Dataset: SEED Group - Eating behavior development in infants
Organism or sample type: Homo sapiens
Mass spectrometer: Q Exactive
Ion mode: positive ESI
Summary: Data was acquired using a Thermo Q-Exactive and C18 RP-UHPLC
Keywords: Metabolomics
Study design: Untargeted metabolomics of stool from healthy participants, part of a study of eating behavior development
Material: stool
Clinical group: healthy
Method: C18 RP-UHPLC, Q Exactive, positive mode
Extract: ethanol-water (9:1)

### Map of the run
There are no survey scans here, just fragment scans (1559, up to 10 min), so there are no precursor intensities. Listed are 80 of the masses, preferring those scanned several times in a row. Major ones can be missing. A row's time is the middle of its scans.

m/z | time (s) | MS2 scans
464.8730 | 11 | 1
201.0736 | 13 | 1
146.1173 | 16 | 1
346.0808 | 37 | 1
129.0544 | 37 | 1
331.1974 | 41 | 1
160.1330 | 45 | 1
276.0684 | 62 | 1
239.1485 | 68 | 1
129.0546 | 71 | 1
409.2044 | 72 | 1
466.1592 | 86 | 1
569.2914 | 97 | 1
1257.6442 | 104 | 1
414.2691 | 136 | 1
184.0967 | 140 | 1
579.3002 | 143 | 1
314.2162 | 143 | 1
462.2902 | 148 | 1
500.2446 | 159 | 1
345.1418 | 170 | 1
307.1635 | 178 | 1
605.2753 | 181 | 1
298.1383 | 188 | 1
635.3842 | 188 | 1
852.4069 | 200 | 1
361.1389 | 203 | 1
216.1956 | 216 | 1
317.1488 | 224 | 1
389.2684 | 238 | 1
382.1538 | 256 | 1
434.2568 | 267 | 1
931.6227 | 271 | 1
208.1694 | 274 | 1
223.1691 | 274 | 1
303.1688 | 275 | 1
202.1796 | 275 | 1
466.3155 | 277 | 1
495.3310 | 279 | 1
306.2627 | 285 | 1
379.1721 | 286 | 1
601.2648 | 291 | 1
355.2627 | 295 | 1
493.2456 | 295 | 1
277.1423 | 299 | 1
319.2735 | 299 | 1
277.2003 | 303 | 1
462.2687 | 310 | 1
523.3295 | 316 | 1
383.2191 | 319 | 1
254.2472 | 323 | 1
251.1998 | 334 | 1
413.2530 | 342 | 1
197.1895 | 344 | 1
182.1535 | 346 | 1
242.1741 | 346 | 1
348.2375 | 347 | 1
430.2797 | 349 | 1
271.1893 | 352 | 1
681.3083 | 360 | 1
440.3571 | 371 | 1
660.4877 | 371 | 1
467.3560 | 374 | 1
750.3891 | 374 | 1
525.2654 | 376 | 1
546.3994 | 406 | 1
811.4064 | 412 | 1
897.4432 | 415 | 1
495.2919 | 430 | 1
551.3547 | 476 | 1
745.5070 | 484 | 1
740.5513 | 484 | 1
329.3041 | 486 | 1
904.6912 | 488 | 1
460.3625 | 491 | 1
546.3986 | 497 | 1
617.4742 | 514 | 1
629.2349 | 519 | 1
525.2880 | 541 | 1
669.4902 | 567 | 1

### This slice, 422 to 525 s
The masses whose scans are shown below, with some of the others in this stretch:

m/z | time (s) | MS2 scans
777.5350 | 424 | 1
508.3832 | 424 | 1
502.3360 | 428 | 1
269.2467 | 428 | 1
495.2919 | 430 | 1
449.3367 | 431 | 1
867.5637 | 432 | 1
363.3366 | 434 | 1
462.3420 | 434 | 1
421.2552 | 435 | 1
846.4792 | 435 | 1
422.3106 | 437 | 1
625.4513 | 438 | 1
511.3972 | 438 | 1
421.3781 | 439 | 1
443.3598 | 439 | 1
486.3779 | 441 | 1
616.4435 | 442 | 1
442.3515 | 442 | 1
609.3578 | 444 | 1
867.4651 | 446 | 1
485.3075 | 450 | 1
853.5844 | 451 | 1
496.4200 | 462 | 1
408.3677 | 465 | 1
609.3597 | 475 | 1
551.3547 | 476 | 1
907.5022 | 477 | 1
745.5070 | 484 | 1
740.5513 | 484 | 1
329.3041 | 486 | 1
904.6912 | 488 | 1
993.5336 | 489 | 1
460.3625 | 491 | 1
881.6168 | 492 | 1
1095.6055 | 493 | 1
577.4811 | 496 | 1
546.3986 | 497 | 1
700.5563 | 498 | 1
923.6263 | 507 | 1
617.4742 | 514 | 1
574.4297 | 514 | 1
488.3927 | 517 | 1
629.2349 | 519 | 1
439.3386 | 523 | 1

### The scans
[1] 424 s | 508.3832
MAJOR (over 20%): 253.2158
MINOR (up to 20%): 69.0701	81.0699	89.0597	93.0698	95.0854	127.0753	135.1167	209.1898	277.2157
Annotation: Best ion formula, uncertain: C26H54NO8+. This ion alone may not settle the call.
Assigned peaks:
  m/z 277.2157 C18H29O2+
  m/z 253.2158 C16H29O2+
  m/z 209.1898 C14H25O+
  m/z 135.1167 C10H15+
  m/z 127.0753 C7H11O2+
  m/z 95.0854 C7H11+
  m/z 93.0698 C7H9+
  m/z 89.0597 C4H9O2+
  m/z 81.0699 C6H9+
  m/z 69.0701 C5H9+

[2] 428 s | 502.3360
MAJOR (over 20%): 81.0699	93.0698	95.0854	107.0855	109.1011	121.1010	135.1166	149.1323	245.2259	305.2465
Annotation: Likely formula C26H44O8 ([M+NH4]+, ion C26H48NO8+).
Assigned peaks:
  m/z 305.2465 C20H33O2+
  m/z 245.2259 C18H29+
  m/z 149.1323 C11H17+
  m/z 135.1166 C10H15+
  m/z 109.1011 C8H13+
  m/z 107.0855 C8H11+
  m/z 95.0854 C7H11+
  m/z 93.0698 C7H9+
  m/z 81.0699 C6H9+

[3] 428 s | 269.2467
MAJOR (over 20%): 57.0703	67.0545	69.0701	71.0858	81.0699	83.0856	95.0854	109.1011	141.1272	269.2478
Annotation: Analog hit: FA 16:1 | [M+H]+ | delta +14.0157 | +CH2. Ion C17H33O2+, neutral C17H32O2. Reads as one more CH2 (methylated form or homolog). Treat the relationship as a lead only.
Assigned peaks:
  m/z 269.2478 C17H33O2+ precursor
  m/z 141.1272 C9H17O+
  m/z 109.1011 C8H13+
  m/z 95.0854 C7H11+
  m/z 83.0856 C6H11+
  m/z 81.0699 C6H9+
  m/z 71.0858 C5H11+
  m/z 69.0701 C5H9+
  m/z 67.0545 C5H7+
  m/z 57.0703 C4H9+

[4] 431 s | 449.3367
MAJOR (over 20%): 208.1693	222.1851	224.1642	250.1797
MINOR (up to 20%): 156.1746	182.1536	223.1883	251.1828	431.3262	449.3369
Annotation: The ion is C26H45N2O4+.
Assigned peaks:
  m/z 449.3369 C26H45N2O4+ precursor
  m/z 431.3262 C26H43N2O3+ loss of H2O
  m/z 250.1797 C15H24NO2+
  m/z 224.1642 C13H22NO2+
  m/z 222.1851 C14H24NO+
  m/z 208.1693 C13H22NO+
  m/z 182.1536 C11H20NO+

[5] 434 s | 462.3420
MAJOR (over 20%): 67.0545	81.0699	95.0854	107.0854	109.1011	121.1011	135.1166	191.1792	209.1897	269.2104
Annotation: Likely formula C24H44O7 ([M+NH4]+, ion C24H48NO7+).
Assigned peaks:
  m/z 269.2104 C16H29O3+
  m/z 209.1897 C14H25O+
  m/z 191.1792 C14H23+
  m/z 135.1166 C10H15+
  m/z 109.1011 C8H13+
  m/z 107.0854 C8H11+
  m/z 95.0854 C7H11+
  m/z 81.0699 C6H9+
  m/z 67.0545 C5H7+

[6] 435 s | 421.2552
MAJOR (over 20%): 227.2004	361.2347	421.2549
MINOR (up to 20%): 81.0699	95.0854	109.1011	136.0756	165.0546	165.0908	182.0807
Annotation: Likely formula C22H38O6 ([M+Na]+, ion C22H38NaO6+).
Assigned peaks:
  m/z 421.2549 C22H38NaO6+ precursor
  m/z 361.2347 C20H34NaO4+ loss of C2H4O2
  m/z 227.2004 C14H27O2+
  m/z 165.0908 C10H13O2+
  m/z 165.0546 C9H9O3+
  m/z 109.1011 C8H13+
  m/z 95.0854 C7H11+
  m/z 81.0699 C6H9+

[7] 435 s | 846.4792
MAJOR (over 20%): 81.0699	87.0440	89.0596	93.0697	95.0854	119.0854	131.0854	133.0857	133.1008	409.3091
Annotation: Level 3: related to the [M+NH4]+ ion of Bayogenin-3-O-beta-D-Glucuronopyranoside-28-O-beta-D-glucopyranosyl ester, CC1(C)CCC2(C(=O)OC3OC(CO)C(O)C(O)C3O)CCC3(C)C(=CCC4C5(C)CC(O)C(OC6OC(C(=O)O)C(O)C(O)C6O)C(C)(CO)C5CCC43C)C2C1, with +H2 (+2.0157 Da). Formula C42H68O16, [M+NH4]+. The scaffold is a hypothesis.
Assigned peaks:
  m/z 131.0854 C10H11+
  m/z 119.0854 C9H11+
  m/z 95.0854 C7H11+
  m/z 93.0697 C7H9+
  m/z 87.0440 C4H7O2+
  m/z 81.0699 C6H9+

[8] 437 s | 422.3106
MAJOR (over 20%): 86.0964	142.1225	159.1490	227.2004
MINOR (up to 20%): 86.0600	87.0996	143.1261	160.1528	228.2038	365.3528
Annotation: The ion is C21H44NO7+.
Assigned peaks:
  m/z 227.2004 C14H27O2+

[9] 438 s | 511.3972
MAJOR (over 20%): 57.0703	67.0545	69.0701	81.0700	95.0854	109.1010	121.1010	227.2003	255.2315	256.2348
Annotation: Best ion formula, uncertain: C30H55O6+.
Assigned peaks:
  m/z 255.2315 C16H31O2+
  m/z 227.2003 C14H27O2+
  m/z 109.1010 C8H13+
  m/z 95.0854 C7H11+
  m/z 81.0700 C6H9+
  m/z 69.0701 C5H9+
  m/z 67.0545 C5H7+
  m/z 57.0703 C4H9+

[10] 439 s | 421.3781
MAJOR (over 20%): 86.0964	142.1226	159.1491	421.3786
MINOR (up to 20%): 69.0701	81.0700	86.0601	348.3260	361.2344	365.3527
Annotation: Likely formula C26H48N2O2 ([M+H]+, ion C26H49N2O2+).
Assigned peaks:
  m/z 421.3786 C26H49N2O2+ precursor
  m/z 365.3527 C23H45N2O+ loss of C3H4O
  m/z 348.3260 C23H42NO+ loss of C3H7NO
  m/z 159.1491 C8H19N2O+
  m/z 142.1226 C8H16NO+
  m/z 86.0964 C5H12N+
  m/z 86.0601 C4H8NO+
  m/z 81.0700 C6H9+
  m/z 69.0701 C5H9+

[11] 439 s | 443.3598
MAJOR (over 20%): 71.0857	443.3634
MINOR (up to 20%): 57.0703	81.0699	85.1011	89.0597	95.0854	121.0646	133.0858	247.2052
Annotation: Appears at about the same time as scan 10, and the two masses fit one molecule, C26H48N2O2, as [M+H]+ there and [M+Na]+ here. From this scan alone: Small ions: 95.0854 C7H11+, 89.0597 C4H9O2+, 85.1011 C6H13+, 81.0699 C6H9+, 71.0857 C5H11+, 57.0703 C4H9+. Often a marker: 89.0597 (polyethylene glycol unit); isomers are possible. No confident formula. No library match.

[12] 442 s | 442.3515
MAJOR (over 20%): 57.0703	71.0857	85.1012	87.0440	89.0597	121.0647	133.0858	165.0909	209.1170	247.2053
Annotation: Likely formula C25H44O5 ([M+NH4]+, ion C25H48NO5+).
Assigned peaks:
  m/z 209.1170 C12H17O3+
  m/z 165.0909 C10H13O2+
  m/z 121.0647 C8H9O+
  m/z 87.0440 C4H7O2+
  m/z 85.1012 C6H13+
  m/z 71.0857 C5H11+
  m/z 57.0703 C4H9+

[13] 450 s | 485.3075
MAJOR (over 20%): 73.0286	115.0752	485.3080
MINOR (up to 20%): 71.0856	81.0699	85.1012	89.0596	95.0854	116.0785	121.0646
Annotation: Likely formula C24H46O8 ([M+Na]+, ion C24H46NaO8+). A better scan would help confirm this.
Ranked candidates for C24H46O8 [M+Na]+:
  CCCCCCCCCCCCCC(=O)OCCOCCOCCOCCOCC(=O)O (in silico), p=15%
  not listed, p=85%
Assigned peaks:
  m/z 485.3080 C24H46NaO8+ precursor
  m/z 121.0646 C8H9O+
  m/z 115.0752 C6H11O2+
  m/z 95.0854 C7H11+
  m/z 89.0596 C4H9O2+
  m/z 85.1012 C6H13+
  m/z 81.0699 C6H9+
  m/z 73.0286 C3H5O2+
  m/z 71.0856 C5H11+

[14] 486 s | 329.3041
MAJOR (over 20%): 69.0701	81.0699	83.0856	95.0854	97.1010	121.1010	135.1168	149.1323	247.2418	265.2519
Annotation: Likely formula C20H40O3 ([M+H]+, ion C20H41O3+).
Ranked candidates for C20H40O3 [M+H]+:
  ethyl 12-hydroxyoctadecanoate, CCCCCCC(O)CCCCCCCCCCC(=O)OCC, p=6%
  ethyl 10-hydroxyoctadecanoate, CCCCCCCCC(O)CCCCCCCCC(=O)OCC, p=6%
  ethyl 9-hydroxyoctadecanoate, CCCCCCCCCC(O)CCCCCCCC(=O)OCC, p=4%
  ethyl 7-hydroxyoctadecanoate, CCCCCCCCCCCC(O)CCCCCC(=O)OCC, p=3%
  not listed, p=81%
Assigned peaks:
  m/z 265.2519 C18H33O+
  m/z 247.2418 C18H31+
  m/z 149.1323 C11H17+
  m/z 135.1168 C10H15+
  m/z 97.1010 C7H13+
  m/z 95.0854 C7H11+
  m/z 83.0856 C6H11+
  m/z 81.0699 C6H9+
  m/z 69.0701 C5H9+

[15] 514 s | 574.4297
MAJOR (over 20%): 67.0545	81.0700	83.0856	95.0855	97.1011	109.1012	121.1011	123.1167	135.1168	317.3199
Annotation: Likely formula C31H56O8 ([M+NH4]+, ion C31H60NO8+).
Assigned peaks:
  m/z 317.3199 C23H41+
  m/z 135.1168 C10H15+
  m/z 123.1167 C9H15+
  m/z 109.1012 C8H13+
  m/z 97.1011 C7H13+
  m/z 95.0855 C7H11+
  m/z 83.0856 C6H11+
  m/z 81.0700 C6H9+
  m/z 67.0545 C5H7+

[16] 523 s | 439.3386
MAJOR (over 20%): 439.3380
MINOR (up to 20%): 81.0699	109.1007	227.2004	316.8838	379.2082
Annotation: Likely formula C24H48O5 ([M+Na]+, ion C24H48NaO5+). This ion alone may not settle the call.
Assigned peaks:
  m/z 439.3380 C24H48NaO5+ precursor
  m/z 227.2004 C14H27O2+
  m/z 109.1007 C8H13+
  m/z 81.0699 C6H9+

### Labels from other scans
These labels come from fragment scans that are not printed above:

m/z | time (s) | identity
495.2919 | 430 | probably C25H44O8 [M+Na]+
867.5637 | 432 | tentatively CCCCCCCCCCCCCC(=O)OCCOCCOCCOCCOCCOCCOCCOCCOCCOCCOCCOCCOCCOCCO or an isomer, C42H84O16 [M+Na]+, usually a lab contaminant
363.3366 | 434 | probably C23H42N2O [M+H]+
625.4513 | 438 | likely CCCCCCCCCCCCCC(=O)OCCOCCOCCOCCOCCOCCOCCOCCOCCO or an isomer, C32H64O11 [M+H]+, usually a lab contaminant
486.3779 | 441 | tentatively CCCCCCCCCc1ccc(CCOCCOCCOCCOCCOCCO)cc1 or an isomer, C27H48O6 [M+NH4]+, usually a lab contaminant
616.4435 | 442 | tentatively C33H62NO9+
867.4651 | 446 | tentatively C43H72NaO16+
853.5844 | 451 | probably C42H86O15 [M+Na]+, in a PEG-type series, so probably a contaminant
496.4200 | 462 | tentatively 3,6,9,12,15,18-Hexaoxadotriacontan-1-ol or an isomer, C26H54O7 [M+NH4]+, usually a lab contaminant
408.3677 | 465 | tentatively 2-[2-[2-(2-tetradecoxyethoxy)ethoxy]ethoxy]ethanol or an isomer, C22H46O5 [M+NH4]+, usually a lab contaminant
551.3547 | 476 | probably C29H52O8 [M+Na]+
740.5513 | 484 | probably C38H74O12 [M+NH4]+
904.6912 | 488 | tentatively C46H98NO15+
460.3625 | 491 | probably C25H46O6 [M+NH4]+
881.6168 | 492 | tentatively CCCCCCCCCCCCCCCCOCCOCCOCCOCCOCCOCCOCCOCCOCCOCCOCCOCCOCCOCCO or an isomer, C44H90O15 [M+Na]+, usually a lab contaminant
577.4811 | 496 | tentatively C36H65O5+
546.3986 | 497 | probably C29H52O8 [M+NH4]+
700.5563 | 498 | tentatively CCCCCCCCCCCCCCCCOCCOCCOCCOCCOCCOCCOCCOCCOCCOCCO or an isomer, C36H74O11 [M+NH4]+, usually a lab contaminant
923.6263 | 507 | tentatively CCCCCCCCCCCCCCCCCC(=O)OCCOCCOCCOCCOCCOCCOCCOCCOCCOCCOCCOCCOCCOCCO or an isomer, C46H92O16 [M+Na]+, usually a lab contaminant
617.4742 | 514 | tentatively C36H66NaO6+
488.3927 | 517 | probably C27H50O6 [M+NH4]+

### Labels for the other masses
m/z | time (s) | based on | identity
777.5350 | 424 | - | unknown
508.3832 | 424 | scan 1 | tentatively C26H54NO8+
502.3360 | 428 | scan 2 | probably C26H44O8 [M+NH4]+
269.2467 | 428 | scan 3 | probably C17H32O2 [M+H]+
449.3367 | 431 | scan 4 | C26H45N2O4+
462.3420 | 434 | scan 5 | probably C24H44O7 [M+NH4]+
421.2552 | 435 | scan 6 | probably C22H38O6 [M+Na]+
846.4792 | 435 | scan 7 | probably C42H68O16 [M+NH4]+
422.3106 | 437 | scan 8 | C21H44NO7+
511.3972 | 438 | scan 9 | tentatively C30H55O6+
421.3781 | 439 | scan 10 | probably C26H48N2O2 [M+H]+
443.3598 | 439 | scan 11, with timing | probably [M+Na]+ of the molecule that gives 421.3781 (C26H48N2O2)
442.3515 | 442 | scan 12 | probably C25H44O5 [M+NH4]+
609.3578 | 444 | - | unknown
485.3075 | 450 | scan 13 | probably C24H46O8 [M+Na]+
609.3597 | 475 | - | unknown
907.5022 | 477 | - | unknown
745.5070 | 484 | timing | probably [M+Na]+ of the molecule that gives 740.5513 (C38H74O12)
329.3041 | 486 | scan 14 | probably C20H40O3 [M+H]+
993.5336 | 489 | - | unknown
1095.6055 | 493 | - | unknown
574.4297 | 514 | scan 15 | probably C31H56O8 [M+NH4]+
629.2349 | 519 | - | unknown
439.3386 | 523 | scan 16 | probably C24H48O5 [M+Na]+

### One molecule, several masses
- At 439 s, 2 masses probably come from one molecule, C26H48N2O2: 421.3781 [M+H]+ and 443.3598 [M+Na]+.
- At 484 s, 2 masses probably come from one molecule, C38H74O12: 740.5513 [M+NH4]+ and 745.5070 [M+Na]+.